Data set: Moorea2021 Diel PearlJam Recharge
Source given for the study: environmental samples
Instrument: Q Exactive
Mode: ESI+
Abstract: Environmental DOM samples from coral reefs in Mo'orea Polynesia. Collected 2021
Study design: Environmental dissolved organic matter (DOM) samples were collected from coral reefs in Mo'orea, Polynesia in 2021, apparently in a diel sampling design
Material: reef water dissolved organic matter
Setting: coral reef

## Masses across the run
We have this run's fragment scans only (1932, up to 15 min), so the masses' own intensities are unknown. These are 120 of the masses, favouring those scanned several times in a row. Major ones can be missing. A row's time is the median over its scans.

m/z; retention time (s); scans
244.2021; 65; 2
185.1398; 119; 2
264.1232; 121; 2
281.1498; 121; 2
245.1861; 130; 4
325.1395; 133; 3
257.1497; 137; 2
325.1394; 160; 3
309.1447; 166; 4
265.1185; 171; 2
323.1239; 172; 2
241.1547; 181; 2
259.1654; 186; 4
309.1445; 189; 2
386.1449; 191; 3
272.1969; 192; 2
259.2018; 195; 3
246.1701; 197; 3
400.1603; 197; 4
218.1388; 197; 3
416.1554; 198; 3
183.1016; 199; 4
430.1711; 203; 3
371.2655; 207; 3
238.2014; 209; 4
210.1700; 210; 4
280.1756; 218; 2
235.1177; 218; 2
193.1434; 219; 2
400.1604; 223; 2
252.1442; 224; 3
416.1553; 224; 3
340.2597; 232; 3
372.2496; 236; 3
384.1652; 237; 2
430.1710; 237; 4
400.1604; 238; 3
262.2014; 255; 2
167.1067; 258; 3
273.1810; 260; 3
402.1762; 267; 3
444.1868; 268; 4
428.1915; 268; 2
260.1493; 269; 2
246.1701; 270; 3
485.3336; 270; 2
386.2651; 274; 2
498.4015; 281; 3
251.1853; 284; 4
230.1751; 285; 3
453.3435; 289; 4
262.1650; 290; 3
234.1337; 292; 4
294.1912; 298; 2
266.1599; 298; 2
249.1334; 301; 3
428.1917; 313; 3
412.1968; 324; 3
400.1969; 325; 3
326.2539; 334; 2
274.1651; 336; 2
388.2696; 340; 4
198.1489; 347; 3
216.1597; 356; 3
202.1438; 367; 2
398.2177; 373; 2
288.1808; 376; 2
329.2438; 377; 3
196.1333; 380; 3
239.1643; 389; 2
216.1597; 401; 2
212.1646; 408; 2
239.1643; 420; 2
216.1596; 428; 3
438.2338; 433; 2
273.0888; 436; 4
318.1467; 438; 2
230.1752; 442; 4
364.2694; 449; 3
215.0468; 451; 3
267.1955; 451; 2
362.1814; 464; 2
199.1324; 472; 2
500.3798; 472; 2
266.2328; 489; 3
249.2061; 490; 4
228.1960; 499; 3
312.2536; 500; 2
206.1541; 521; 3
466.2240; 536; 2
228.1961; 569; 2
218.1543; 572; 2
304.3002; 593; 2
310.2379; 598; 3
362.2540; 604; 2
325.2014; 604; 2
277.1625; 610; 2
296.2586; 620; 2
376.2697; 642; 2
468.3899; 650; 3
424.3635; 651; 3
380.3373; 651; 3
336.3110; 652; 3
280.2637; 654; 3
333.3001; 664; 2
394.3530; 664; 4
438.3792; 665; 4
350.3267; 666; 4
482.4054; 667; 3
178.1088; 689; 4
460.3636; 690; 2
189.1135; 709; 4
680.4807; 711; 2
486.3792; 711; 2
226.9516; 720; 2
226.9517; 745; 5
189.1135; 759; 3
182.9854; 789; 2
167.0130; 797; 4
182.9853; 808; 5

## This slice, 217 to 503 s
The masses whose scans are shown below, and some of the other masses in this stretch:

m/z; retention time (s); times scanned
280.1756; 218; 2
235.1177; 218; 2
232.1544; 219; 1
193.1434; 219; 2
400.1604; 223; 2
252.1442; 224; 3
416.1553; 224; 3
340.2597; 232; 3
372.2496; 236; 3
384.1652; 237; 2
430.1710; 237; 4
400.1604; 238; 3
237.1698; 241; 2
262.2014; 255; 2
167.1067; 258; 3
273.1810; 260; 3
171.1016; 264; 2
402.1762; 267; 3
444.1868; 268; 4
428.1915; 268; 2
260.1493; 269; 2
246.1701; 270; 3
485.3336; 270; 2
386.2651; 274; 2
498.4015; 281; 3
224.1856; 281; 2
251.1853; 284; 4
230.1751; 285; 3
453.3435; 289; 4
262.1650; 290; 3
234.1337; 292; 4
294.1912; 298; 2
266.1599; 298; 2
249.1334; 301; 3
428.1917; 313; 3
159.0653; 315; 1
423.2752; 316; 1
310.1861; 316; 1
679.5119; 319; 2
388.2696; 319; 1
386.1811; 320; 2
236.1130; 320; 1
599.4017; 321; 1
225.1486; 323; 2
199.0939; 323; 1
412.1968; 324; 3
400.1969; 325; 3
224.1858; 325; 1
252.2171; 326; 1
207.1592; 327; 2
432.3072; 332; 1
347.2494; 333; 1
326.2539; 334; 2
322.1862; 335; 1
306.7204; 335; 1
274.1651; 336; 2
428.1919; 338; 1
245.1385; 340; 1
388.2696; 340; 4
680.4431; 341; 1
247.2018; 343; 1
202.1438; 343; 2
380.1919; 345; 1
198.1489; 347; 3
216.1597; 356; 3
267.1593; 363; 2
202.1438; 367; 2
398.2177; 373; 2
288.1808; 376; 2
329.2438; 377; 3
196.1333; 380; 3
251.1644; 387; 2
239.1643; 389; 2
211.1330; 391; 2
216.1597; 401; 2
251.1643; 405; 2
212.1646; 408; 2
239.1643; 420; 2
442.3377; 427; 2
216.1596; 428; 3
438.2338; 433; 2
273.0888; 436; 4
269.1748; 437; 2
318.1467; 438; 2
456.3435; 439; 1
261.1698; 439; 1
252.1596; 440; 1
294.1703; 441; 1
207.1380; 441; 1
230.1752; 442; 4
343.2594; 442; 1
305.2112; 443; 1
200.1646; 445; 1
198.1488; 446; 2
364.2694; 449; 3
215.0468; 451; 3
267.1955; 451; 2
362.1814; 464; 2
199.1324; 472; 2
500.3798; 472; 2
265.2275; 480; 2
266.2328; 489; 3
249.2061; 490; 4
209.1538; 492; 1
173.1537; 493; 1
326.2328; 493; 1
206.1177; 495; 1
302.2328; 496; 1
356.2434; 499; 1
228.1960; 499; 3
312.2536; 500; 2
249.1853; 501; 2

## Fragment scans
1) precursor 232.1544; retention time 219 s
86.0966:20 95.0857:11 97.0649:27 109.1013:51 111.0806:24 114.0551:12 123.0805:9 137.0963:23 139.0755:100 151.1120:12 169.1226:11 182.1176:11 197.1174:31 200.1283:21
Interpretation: Composition C11H22NO4+; not identified further.
Peaks: 200.1283: C10H18NO3+; 197.1174: C11H17O3+; 182.1176: C10H16NO2+; 169.1226: C10H17O2+; 151.1120: C10H15O+; 139.0755: C8H11O2+; 137.0963: C9H13O+; 123.0805: C8H11O+; 111.0806: C7H11O+; 109.1013: C8H13+; 97.0649: C6H9O+; 95.0857: C7H11+

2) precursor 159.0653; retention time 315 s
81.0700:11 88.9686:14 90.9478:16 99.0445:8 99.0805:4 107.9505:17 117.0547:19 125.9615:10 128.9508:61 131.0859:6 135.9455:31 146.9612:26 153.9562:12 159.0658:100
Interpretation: Ion C7H11O4+, likely [M+H]+ of C7H10O4; structure open. Much of the strong signal is not assigned to this ion.

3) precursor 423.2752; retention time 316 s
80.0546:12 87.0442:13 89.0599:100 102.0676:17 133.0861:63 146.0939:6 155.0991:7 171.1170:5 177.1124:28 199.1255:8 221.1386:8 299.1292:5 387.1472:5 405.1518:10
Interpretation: Fragments with one fitting formula: 133.0861 C6H13O3+, 89.0599 C4H9O2+, 87.0442 C4H7O2+. Candidate ion formulas, none certain: C24H39O6+ 0.09.

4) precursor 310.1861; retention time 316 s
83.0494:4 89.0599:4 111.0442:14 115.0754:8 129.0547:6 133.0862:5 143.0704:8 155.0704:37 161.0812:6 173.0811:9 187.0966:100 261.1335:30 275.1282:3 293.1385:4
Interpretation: Ion C13H28NO7+, likely [M+NH4]+ of C13H24O7; structure open. Much of the strong signal is not assigned to this ion.

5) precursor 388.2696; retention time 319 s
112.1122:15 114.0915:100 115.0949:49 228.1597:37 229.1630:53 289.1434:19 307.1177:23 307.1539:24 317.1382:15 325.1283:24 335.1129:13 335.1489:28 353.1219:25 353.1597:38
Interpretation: Ion formula probably C20H38NO6+. A better scan would help confirm this.

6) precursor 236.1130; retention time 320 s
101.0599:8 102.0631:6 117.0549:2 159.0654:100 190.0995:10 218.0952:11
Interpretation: Likely triacetin, CC(=O)OCC(COC(C)=O)OC(C)=O (C9H14O6, [M+NH4]+).
Peaks: 159.0654: C7H11O4+; 101.0599: C5H9O2+
Ranked candidates for C9H14O6 [M+NH4]+: 0.71 triacetin, CC(=O)OCC(COC(C)=O)OC(C)=O; 0.10 1,1-diacetyloxypropan-2-yl acetate, CC(=O)OC(C)C(OC(C)=O)OC(C)=O; 0.19 something else

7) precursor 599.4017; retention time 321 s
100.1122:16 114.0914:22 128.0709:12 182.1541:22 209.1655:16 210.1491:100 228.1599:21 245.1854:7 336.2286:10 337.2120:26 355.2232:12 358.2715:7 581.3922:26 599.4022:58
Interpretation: [M+H]+ of C30H54N4O8; a weak lead is O=C(O)CCCCCNC(=O)CCCCCNC(=O)CCCCCNC(=O)CCCCCNC(=O)CCCCC(=O)O or something close to it.
Peaks: 599.4022: C30H55N4O8+ (precursor); 581.3922: C30H53N4O7+; 355.2232: C18H31N2O5+; 337.2120: C18H29N2O4+; 336.2286: C18H30N3O3+; 245.1854: C12H25N2O3+; 228.1599: C12H22NO3+; 210.1491: C12H20NO2+; 209.1655: C12H21N2O+; 182.1541: C11H20NO+; 128.0709: C6H10NO2+; 114.0914: C6H12NO+; 100.1122: C6H14N+
Ranked candidates for C30H54N4O8 [M+H]+: 0.13 O=C(O)CCCCCNC(=O)CCCCCNC(=O)CCCCCNC(=O)CCCCCNC(=O)CCCCC(=O)O; 0.87 something else

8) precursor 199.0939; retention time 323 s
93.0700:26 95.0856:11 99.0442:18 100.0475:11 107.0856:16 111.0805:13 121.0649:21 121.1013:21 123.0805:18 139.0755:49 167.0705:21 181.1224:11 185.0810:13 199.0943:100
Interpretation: Ion formula probably C8H16NaO4+.
Peaks: 199.0943: C8H16NaO4+ (precursor); 139.0755: C8H11O2+; 123.0805: C8H11O+; 121.0649: C8H9O+; 111.0805: C7H11O+; 107.0856: C8H11+; 99.0442: C5H7O2+; 95.0856: C7H11+; 93.0700: C7H9+

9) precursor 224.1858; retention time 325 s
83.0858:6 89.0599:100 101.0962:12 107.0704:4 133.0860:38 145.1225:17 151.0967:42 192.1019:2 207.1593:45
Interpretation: C10H22O4, seen as [M+NH4]+; assigned to Triethylene glycol monobutyl ether, CCCCOCCOCCOCCO. Likely class: Organooxygen compounds.
Peaks: 207.1593: C10H23O4+; 151.0967: C6H15O4+; 145.1225: C8H17O2+; 101.0962: C6H13O+; 89.0599: C4H9O2+; 83.0858: C6H11+
Ranked candidates for C10H22O4 [M+NH4]+: 0.96 Triethylene glycol monobutyl ether, CCCCOCCOCCOCCO; 0.04 something else

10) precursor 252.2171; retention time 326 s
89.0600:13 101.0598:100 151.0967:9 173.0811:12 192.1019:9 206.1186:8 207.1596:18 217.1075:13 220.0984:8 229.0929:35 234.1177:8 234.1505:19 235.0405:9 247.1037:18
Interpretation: Ion C12H30NO4+, likely [M+NH4]+ of C12H26O4; structure open.
Peaks: 207.1596: C10H23O4+; 151.0967: C6H15O4+; 101.0598: C5H9O2+; 89.0600: C4H9O2+

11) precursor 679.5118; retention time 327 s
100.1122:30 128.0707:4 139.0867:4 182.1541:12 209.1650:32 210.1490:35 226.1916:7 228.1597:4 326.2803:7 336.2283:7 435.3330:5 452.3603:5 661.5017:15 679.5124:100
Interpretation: [M+H]+ of C36H66N6O6; a weak lead is O=C1CCCCC(=O)NCCCCCCNC(=O)CCCCC(=O)NCCCCCCNC(=O)CCCCC(=O)NCCCCCCN1 or something close to it.
Peaks: 679.5124: C36H67N6O6+ (precursor); 661.5017: C36H65N6O5+; 452.3603: C24H46N5O3+; 435.3330: C24H43N4O3+; 336.2283: C18H30N3O3+; 326.2803: C18H36N3O2+; 228.1597: C12H22NO3+; 226.1916: C12H24N3O+; 210.1490: C12H20NO2+; 209.1650: C12H21N2O+; 182.1541: C11H20NO+; 139.0867: C7H11N2O+; 128.0707: C6H10NO2+; 100.1122: C6H14N+
Ranked candidates for C36H66N6O6 [M+H]+: 0.35 O=C1CCCCC(=O)NCCCCCCNC(=O)CCCCC(=O)NCCCCCCNC(=O)CCCCC(=O)NCCCCCCN1; 0.65 something else

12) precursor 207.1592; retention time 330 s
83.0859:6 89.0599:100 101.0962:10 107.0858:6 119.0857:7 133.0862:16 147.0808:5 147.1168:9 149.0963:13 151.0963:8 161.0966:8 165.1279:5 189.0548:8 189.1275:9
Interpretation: Elutes with scan 9, and the two masses fit one molecule, C10H22O4, as [M+NH4]+ there and [M+H]+ here. [M+H]+ of C10H22O4; a weak lead is Triethylene glycol monobutyl ether, CCCCOCCOCCOCCO or something close to it. Likely class: Organooxygen compounds.
Peaks: 151.0963: C6H15O4+; 133.0862: C6H13O3+; 119.0857: C9H11+; 107.0858: C8H11+; 101.0962: C6H13O+; 89.0599: C4H9O2+; 83.0859: C6H11+

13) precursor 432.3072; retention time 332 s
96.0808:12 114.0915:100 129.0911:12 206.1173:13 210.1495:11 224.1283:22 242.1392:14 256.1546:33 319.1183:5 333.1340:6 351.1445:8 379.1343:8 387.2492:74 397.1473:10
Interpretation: Ion C21H42N3O6+, likely [M+NH4]+ of C21H38N2O6; structure open.
Peaks: 387.2492: C19H35N2O6+; 256.1546: C13H22NO4+; 242.1392: C12H20NO4+; 224.1283: C12H18NO3+; 210.1495: C12H20NO2+; 206.1173: C12H16NO2+; 129.0911: C7H13O2+; 114.0915: C6H12NO+; 96.0808: C6H10N+

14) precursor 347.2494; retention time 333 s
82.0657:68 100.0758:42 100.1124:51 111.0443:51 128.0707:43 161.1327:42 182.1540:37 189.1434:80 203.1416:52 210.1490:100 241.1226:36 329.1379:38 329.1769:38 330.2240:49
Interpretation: Losses from the precursor: NH3 to 330.2240. Fragments with one fitting formula: 161.1327 C12H17+, 128.0707 C6H10NO2+, 111.0443 C6H7O2+, 100.1124 C6H14N+, 100.0758 C5H10NO+, 82.0657 C5H8N+.

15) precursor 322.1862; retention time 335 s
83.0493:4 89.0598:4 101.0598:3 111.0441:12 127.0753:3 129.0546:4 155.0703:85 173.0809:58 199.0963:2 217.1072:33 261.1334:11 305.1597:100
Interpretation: [M+NH4]+ of C14H24O7; best candidate, uncertain: 1,4,7,10,13-pentaoxacyclononadecane-14,19-dione, O=C1CCCCC(=O)OCCOCCOCCOCCO1.
Peaks: 305.1597: C14H25O7+; 261.1334: C12H21O6+; 217.1072: C10H17O5+; 173.0809: C8H13O4+; 155.0703: C8H11O3+; 129.0546: C6H9O3+; 111.0441: C6H7O2+; 89.0598: C4H9O2+; 83.0493: C5H7O+
Ranked candidates for C14H24O7 [M+NH4]+: 0.53 1,4,7,10,13-pentaoxacyclononadecane-14,19-dione, O=C1CCCCC(=O)OCCOCCOCCOCCO1; 0.47 something else

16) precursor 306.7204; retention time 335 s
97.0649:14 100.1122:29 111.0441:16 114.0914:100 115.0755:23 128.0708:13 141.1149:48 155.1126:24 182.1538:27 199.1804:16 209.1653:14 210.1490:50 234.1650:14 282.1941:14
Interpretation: Fragments with one fitting formula: 100.1122 C6H14N+, 97.0649 C6H9O+.

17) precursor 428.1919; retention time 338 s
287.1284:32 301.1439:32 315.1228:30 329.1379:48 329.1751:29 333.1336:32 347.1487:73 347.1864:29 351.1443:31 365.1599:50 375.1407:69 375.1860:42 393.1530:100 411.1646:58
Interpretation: Ion C20H30NO9+, likely [M+NH4]+ of C20H26O9; structure open.
Peaks: 411.1646: C20H27O9+; 365.1599: C19H25O7+; 351.1443: C18H23O7+; 347.1487: C19H23O6+; 333.1336: C18H21O6+; 329.1379: C19H21O5+; 315.1228: C18H19O5+; 301.1439: C18H21O4+; 287.1284: C17H19O4+

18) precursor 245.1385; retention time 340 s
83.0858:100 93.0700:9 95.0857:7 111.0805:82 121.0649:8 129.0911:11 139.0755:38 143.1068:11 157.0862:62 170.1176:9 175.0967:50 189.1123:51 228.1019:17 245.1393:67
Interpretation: Ion C12H21O5+, likely [M+H]+ of C12H20O5; structure open.
Peaks: 245.1393: C12H21O5+ (precursor); 189.1123: C9H17O4+; 175.0967: C8H15O4+; 157.0862: C8H13O3+; 143.1068: C8H15O2+; 139.0755: C8H11O2+; 129.0911: C7H13O2+; 121.0649: C8H9O+; 111.0805: C7H11O+; 95.0857: C7H11+; 93.0700: C7H9+; 83.0858: C6H11+

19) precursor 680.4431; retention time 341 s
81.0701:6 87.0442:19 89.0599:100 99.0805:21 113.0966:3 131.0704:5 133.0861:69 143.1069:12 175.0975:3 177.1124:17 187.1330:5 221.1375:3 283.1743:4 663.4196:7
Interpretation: [M+NH4]+ of C30H62O15; a weak lead is OCCOCCOCCOCCOCCOCCOCCCCOCCOCCOCCOCCOCCOCCOCCO or something close to it. Likely class: Organooxygen compounds.
Peaks: 187.1330: C10H19O3+; 177.1124: C8H17O4+; 143.1069: C8H15O2+; 133.0861: C6H13O3+; 131.0704: C6H11O3+; 99.0805: C6H11O+; 89.0599: C4H9O2+; 87.0442: C4H7O2+; 81.0701: C6H9+

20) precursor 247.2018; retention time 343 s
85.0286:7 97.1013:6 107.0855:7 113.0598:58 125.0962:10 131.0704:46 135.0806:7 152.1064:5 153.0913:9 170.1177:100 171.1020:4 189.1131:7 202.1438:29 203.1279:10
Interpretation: Ion formula probably C12H27N2O3+. Another ion of the same compound would help confirm this.
Peaks: 202.1438: C10H20NO3+; 170.1177: C9H16NO2+; 152.1064: C9H14NO+; 135.0806: C9H11O+; 131.0704: C6H11O3+; 125.0962: C8H13O+; 113.0598: C6H9O2+; 107.0855: C8H11+; 97.1013: C7H13+; 85.0286: C4H5O2+

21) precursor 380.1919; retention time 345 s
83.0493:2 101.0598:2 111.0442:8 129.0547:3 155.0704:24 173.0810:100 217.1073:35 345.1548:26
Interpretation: Likely O=C(O)CCCCC(=O)OCCOCCOC(=O)CCCCC(=O)O (C16H26O9, [M+NH4]+).
Peaks: 345.1548: C16H25O8+; 217.1073: C10H17O5+; 173.0810: C8H13O4+; 155.0704: C8H11O3+; 111.0442: C6H7O2+
Ranked candidates for C16H26O9 [M+NH4]+: 0.79 O=C(O)CCCCC(=O)OCCOCCOC(=O)CCCCC(=O)O; 0.21 something else

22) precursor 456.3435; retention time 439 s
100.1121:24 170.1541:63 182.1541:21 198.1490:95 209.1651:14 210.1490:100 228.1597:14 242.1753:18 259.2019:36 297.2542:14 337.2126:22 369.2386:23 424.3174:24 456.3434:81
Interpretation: Ion C24H46N3O5+, likely [M+H]+ of C24H45N3O5; structure open.
Peaks: 456.3434: C24H46N3O5+ (precursor); 424.3174: C23H42N3O4+; 369.2386: C19H33N2O5+; 297.2542: C17H33N2O2+; 259.2019: C13H27N2O3+; 242.1753: C13H24NO3+; 228.1597: C12H22NO3+; 210.1490: C12H20NO2+; 209.1651: C12H21N2O+; 198.1490: C11H20NO2+; 182.1541: C11H20NO+; 170.1541: C10H20NO+; 100.1121: C6H14N+

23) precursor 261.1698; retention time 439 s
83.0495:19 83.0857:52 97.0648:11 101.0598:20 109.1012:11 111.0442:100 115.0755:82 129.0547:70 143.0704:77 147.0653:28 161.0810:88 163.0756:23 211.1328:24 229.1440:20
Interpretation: Ion C13H25O5+, likely [M+H]+ of C13H24O5; structure open.
Peaks: 229.1440: C12H21O4+; 211.1328: C12H19O3+; 163.0756: C10H11O2+; 161.0810: C7H13O4+; 147.0653: C6H11O4+; 143.0704: C7H11O3+; 129.0547: C6H9O3+; 115.0755: C6H11O2+; 111.0442: C6H7O2+; 109.1012: C8H13+; 101.0598: C5H9O2+; 97.0648: C6H9O+; 83.0857: C6H11+; 83.0495: C5H7O+
Ranked candidates for C13H24O5 [M+H]+: 0.45 6-O-(6-hydroxyhexyl) 1-O-methyl hexanedioate, COC(=O)CCCCC(=O)OCCCCCCO; 0.06 O=C(O)CCCCCC(=O)OCCCCCCO (in silico); 0.49 something else

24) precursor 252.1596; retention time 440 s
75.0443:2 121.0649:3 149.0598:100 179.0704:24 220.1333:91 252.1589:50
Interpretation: Ion C14H22NO3+, likely [M+H]+ of C14H21NO3; structure open. Likely class: Benzene and substituted derivatives.
Peaks: 252.1589: C14H22NO3+ (precursor); 220.1333: C13H18NO2+; 179.0704: C10H11O3+; 149.0598: C9H9O2+
Ranked candidates for C14H21NO3 [M+H]+: 0.14 CCN(CC)C(=O)c1cccc(C(OC)OC)c1 (in silico); 0.04 N,N-diethyl-4-methoxy-3-(methoxymethyl)benzamide, CCN(CC)C(=O)c1ccc(OC)c(COC)c1; 0.82 something else

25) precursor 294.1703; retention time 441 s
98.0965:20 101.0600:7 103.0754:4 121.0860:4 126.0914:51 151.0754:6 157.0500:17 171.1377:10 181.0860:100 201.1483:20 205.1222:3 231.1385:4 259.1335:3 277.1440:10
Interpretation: Composition C16H24NO4+; not identified further.
Peaks: 277.1440: C16H21O4+; 231.1385: C15H19O2+; 201.1483: C11H21O3+; 181.0860: C10H13O3+; 171.1377: C10H19O2+; 157.0500: C7H9O4+; 151.0754: C9H11O2+; 126.0914: C7H12NO+; 121.0860: C5H13O3+; 101.0600: C5H9O2+; 98.0965: C6H12N+

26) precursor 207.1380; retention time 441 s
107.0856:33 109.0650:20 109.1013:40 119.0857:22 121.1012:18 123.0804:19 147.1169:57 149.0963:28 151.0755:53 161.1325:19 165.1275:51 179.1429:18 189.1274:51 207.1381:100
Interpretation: Composition C13H19O2+; not identified further.
Peaks: 207.1381: C13H19O2+ (precursor); 189.1274: C13H17O+; 179.1429: C12H19O+; 165.1275: C11H17O+; 161.1325: C12H17+; 151.0755: C9H11O2+; 149.0963: C10H13O+; 147.1169: C11H15+; 123.0804: C8H11O+; 121.1012: C9H13+; 119.0857: C9H11+; 109.1013: C8H13+; 109.0650: C7H9O+; 107.0856: C8H11+

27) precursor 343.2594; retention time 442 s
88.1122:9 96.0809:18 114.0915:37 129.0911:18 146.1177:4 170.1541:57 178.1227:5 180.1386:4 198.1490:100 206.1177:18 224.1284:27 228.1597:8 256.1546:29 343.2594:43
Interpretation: Ion C18H35N2O4+, likely [M+H]+ of C18H34N2O4; structure open.
Peaks: 343.2594: C18H35N2O4+ (precursor); 256.1546: C13H22NO4+; 228.1597: C12H22NO3+; 198.1490: C11H20NO2+; 180.1386: C11H18NO+; 178.1227: C11H16NO+; 170.1541: C10H20NO+; 129.0911: C7H13O2+; 114.0915: C6H12NO+; 96.0809: C6H10N+; 88.1122: C5H14N+
Ranked candidates for C18H34N2O4 [M+H]+: 0.18 CCCCCNC(=O)CCCCC(=O)NCCCCCC(=O)OC (in silico); 0.82 something else

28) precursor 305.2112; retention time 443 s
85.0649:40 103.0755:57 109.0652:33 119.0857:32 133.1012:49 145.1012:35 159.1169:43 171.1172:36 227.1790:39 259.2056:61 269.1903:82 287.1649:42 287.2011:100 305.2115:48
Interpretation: Composition C19H29O3+; not identified further.
Peaks: 305.2115: C19H29O3+ (precursor); 287.2011: C19H27O2+; 269.1903: C19H25O+; 259.2056: C18H27O+; 227.1790: C17H23+; 171.1172: C13H15+; 159.1169: C12H15+; 145.1012: C11H13+; 133.1012: C10H13+; 119.0857: C9H11+; 109.0652: C7H9O+; 103.0755: C5H11O2+; 85.0649: C5H9O+

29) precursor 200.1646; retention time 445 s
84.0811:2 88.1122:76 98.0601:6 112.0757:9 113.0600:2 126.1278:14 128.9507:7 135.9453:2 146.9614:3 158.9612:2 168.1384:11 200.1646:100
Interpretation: Composition C11H22NO2+; not identified further.
Peaks: 200.1646: C11H22NO2+ (precursor); 168.1384: C10H18NO+; 126.1278: C8H16N+; 112.0757: C6H10NO+; 98.0601: C5H8NO+; 88.1122: C5H14N+

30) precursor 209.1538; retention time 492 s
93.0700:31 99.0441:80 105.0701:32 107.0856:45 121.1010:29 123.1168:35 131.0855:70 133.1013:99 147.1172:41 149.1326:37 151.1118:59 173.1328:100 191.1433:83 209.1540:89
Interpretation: Composition C13H21O2+; not identified further.
Peaks: 209.1540: C13H21O2+ (precursor); 191.1433: C13H19O+; 173.1328: C13H17+; 151.1118: C10H15O+; 149.1326: C11H17+; 147.1172: C11H15+; 133.1013: C10H13+; 131.0855: C10H11+; 123.1168: C9H15+; 121.1010: C9H13+; 107.0856: C8H11+; 105.0701: C8H9+; 99.0441: C5H7O2+; 93.0700: C7H9+

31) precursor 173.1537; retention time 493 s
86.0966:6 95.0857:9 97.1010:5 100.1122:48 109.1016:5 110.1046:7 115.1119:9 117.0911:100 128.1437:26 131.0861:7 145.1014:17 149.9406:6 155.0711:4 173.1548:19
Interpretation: Ion C10H21O2+, likely [M+H]+ of C10H20O2; structure open.
Peaks: 173.1548: C10H21O2+ (precursor); 117.0911: C6H13O2+; 115.1119: C7H15O+; 109.1016: C8H13+; 97.1010: C7H13+; 95.0857: C7H11+

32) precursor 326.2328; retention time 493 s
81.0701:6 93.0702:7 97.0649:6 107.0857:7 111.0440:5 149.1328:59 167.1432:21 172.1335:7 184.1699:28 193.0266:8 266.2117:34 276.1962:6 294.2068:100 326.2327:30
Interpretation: Composition C18H32NO4+; not identified further.
Peaks: 326.2327: C18H32NO4+ (precursor); 294.2068: C17H28NO3+; 276.1962: C17H26NO2+; 266.2117: C16H28NO2+; 184.1699: C11H22NO+; 172.1335: C9H18NO2+; 167.1432: C11H19O+; 149.1328: C11H17+; 111.0440: C6H7O2+; 107.0857: C8H11+; 97.0649: C6H9O+; 93.0702: C7H9+; 81.0701: C6H9+

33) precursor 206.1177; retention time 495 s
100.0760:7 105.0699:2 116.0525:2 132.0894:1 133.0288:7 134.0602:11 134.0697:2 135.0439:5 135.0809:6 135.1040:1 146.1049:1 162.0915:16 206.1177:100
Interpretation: Composition C12H16NO2+; not identified further.
Peaks: 206.1177: C12H16NO2+ (precursor); 162.0915: C10H12NO+; 135.0809: C9H11O+; 135.0439: C8H7O2+; 134.0602: C8H8NO+; 133.0288: C8H5O2+; 105.0699: C8H9+; 100.0760: C5H10NO+

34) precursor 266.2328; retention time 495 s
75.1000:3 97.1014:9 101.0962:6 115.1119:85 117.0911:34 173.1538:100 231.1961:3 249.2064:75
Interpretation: Likely Tri(propylene glycol) butyl ether, CCCCOCC(C)OCC(C)OCC(C)O (C13H28O4, [M+NH4]+).
Peaks: 249.2064: C13H29O4+; 173.1538: C10H21O2+; 117.0911: C6H13O2+; 115.1119: C7H15O+; 101.0962: C6H13O+; 97.1014: C7H13+
Ranked candidates for C13H28O4 [M+NH4]+: 0.71 Tri(propylene glycol) butyl ether, CCCCOCC(C)OCC(C)OCC(C)O; 0.08 3-[3-(3-butoxypropoxy)propoxy]propan-1-ol, CCCCOCCCOCCCOCCCO; 0.21 something else

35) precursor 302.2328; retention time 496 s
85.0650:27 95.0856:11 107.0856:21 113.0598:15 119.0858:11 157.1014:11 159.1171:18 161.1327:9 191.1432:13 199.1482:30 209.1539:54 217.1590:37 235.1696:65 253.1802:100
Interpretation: Composition C16H32NO4+; not identified further.
Peaks: 253.1802: C15H25O3+; 235.1696: C15H23O2+; 217.1590: C15H21O+; 209.1539: C13H21O2+; 199.1482: C15H19+; 191.1432: C13H19O+; 161.1327: C12H17+; 159.1171: C12H15+; 157.1014: C12H13+; 119.0858: C9H11+; 113.0598: C6H9O2+; 107.0856: C8H11+; 95.0856: C7H11+; 85.0650: C5H9O+

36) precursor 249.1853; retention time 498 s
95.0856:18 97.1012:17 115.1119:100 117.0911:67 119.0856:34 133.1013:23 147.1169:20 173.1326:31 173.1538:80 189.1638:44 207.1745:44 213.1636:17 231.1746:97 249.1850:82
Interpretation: Composition C16H25O2+; not identified further.
Peaks: 249.1850: C16H25O2+ (precursor); 231.1746: C16H23O+; 213.1636: C16H21+; 207.1745: C14H23O+; 189.1638: C14H21+; 173.1538: C10H21O2+; 173.1326: C13H17+; 147.1169: C11H15+; 133.1013: C10H13+; 119.0856: C9H11+; 117.0911: C6H13O2+; 115.1119: C7H15O+; 97.1012: C7H13+; 95.0856: C7H11+

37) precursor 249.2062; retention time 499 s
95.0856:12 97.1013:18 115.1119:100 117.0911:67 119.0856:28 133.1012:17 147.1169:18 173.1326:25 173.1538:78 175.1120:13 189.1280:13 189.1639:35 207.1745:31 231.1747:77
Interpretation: Elutes with scan 34, and together they fit one molecule, C13H28O4, as [M+NH4]+ there and [M+H]+ here. That would make the ion C13H29O4+.
Peaks: 173.1538: C10H21O2+; 147.1169: C11H15+; 133.1012: C10H13+; 119.0856: C9H11+; 117.0911: C6H13O2+; 115.1119: C7H15O+; 97.1013: C7H13+; 95.0856: C7H11+

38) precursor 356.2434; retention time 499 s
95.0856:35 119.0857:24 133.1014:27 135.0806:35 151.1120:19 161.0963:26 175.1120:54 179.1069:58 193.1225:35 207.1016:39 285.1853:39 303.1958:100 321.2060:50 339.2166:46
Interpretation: Ion C19H34NO5+, likely [M+NH4]+ of C19H30O5; structure open.
Peaks: 339.2166: C19H31O5+; 321.2060: C19H29O4+; 303.1958: C19H27O3+; 285.1853: C19H25O2+; 193.1225: C12H17O2+; 179.1069: C11H15O2+; 175.1120: C12H15O+; 161.0963: C11H13O+; 151.1120: C10H15O+; 135.0806: C9H11O+; 133.1014: C10H13+; 119.0857: C9H11+; 95.0856: C7H11+

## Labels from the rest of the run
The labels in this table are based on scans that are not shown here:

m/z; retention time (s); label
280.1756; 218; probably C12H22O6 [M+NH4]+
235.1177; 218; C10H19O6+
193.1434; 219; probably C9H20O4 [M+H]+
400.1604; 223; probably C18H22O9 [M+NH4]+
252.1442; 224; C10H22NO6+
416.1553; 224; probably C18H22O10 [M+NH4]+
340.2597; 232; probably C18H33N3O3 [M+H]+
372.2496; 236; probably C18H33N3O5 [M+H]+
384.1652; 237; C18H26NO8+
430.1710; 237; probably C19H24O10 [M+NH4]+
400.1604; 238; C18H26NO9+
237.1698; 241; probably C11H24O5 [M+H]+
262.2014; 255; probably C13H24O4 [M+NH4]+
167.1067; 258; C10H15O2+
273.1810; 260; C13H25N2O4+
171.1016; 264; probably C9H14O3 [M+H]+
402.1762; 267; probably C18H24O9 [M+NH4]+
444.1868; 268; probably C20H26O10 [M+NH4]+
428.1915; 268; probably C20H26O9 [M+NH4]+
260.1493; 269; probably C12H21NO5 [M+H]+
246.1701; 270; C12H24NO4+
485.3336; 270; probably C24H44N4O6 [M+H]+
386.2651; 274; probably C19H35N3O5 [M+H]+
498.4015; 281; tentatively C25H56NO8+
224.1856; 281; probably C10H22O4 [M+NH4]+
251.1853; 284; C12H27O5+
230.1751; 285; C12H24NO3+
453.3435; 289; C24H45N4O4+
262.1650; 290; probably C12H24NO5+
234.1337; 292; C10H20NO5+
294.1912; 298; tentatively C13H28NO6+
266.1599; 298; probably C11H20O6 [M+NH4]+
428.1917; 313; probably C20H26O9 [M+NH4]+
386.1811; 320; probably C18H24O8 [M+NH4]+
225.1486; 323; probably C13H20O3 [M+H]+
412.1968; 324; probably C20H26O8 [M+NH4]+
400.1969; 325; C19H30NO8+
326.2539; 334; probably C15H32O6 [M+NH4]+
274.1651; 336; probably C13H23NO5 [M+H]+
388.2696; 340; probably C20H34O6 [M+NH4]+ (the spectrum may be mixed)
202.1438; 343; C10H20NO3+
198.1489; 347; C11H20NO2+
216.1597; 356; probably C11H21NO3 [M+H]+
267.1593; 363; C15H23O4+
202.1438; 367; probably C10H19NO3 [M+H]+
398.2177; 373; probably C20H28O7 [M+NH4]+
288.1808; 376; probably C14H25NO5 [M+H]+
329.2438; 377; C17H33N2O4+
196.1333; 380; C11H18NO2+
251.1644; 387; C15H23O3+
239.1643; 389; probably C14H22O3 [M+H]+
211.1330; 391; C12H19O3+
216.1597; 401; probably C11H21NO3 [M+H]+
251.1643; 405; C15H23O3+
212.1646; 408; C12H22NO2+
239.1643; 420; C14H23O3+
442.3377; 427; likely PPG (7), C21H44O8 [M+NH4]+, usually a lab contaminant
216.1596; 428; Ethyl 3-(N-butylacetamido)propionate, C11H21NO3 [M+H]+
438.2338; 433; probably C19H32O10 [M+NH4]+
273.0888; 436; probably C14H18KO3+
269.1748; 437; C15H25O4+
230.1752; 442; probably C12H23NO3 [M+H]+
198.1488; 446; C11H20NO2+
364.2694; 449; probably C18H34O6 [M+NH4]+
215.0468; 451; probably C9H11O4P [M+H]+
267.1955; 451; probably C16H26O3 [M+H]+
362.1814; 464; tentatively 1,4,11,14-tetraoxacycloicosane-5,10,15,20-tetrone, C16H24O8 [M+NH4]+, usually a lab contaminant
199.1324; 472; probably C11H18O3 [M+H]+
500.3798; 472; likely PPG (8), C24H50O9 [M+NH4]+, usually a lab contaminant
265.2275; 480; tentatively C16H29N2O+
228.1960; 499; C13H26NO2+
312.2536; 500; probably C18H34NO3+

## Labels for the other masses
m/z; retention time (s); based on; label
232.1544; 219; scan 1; C11H22NO4+
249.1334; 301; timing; probably [M+H]+ of the molecule that gives 266.1599 (C11H20O6)
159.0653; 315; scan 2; probably C7H10O4 [M+H]+ (the spectrum may be mixed)
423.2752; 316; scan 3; unknown
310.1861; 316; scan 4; probably C13H24O7 [M+NH4]+ (the spectrum may be mixed)
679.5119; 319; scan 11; tentatively O=C1CCCCC(=O)NCCCCCCNC(=O)CCCCC(=O)NCCCCCCNC(=O)CCCCC(=O)NCCCCCCN1 or an isomer, C36H66N6O6 [M+H]+, usually a lab contaminant
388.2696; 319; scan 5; tentatively C20H38NO6+
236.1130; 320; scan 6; likely triacetin, C9H14O6 [M+NH4]+
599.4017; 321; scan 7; tentatively O=C(O)CCCCCNC(=O)CCCCCNC(=O)CCCCCNC(=O)CCCCCNC(=O)CCCCC(=O)O or an isomer, C30H54N4O8 [M+H]+, usually a lab contaminant
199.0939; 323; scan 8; tentatively C8H16NaO4+
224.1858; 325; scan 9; Triethylene glycol monobutyl ether, C10H22O4 [M+NH4]+, usually a lab contaminant
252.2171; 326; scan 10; probably C12H26O4 [M+NH4]+
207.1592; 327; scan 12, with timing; probably [M+H]+ of the molecule that gives 224.1858 (Triethylene glycol monobutyl ether), usually a lab contaminant
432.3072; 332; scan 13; probably C21H38N2O6 [M+NH4]+
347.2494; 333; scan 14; unknown
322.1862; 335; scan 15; tentatively 1,4,7,10,13-pentaoxacyclononadecane-14,19-dione, C14H24O7 [M+NH4]+, usually a lab contaminant
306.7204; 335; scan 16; unknown
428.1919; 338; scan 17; probably C20H26O9 [M+NH4]+
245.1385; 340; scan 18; probably C12H20O5 [M+H]+
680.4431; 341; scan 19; tentatively OCCOCCOCCOCCOCCOCCOCCCCOCCOCCOCCOCCOCCOCCOCCO or an isomer, C30H62O15 [M+NH4]+, usually a lab contaminant
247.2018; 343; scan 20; tentatively C12H27N2O3+
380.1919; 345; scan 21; likely O=C(O)CCCCC(=O)OCCOCCOC(=O)CCCCC(=O)O, C16H26O9 [M+NH4]+, usually a lab contaminant
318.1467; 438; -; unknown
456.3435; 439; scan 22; probably C24H45N3O5 [M+H]+
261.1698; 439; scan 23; probably C13H24O5 [M+H]+
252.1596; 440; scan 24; probably C14H21NO3 [M+H]+
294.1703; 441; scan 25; C16H24NO4+
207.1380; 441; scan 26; C13H19O2+
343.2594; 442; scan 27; probably C18H34N2O4 [M+H]+
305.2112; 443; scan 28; C19H29O3+
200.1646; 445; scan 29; C11H22NO2+
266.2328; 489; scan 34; likely Tri(propylene glycol) butyl ether, C13H28O4 [M+NH4]+, usually a lab contaminant
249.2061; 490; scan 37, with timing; probably [M+H]+ of the molecule that gives 266.2328 (likely Tri(propylene glycol) butyl ether), usually a lab contaminant
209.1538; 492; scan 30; C13H21O2+
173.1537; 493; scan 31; probably C10H20O2 [M+H]+
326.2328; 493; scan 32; C18H32NO4+
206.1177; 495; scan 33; C12H16NO2+
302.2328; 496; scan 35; C16H32NO4+
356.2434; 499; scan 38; probably C19H30O5 [M+NH4]+
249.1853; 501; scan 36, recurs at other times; C16H25O2+ (perhaps background, or a peak's tail)

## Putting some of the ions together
- At 298 s, 2 masses probably come from one molecule, C11H20O6: 266.1599 [M+NH4]+ and 249.1334 [M+H]+.
- At 325 s, 2 masses probably come from one molecule, Triethylene glycol monobutyl ether (C10H22O4), usually a lab contaminant: 224.1858 [M+NH4]+ and 207.1592 [M+H]+.
- At 489 s, 2 masses probably come from one molecule, likely Tri(propylene glycol) butyl ether (C13H28O4), usually a lab contaminant: 266.2328 [M+NH4]+ and 249.2061 [M+H]+.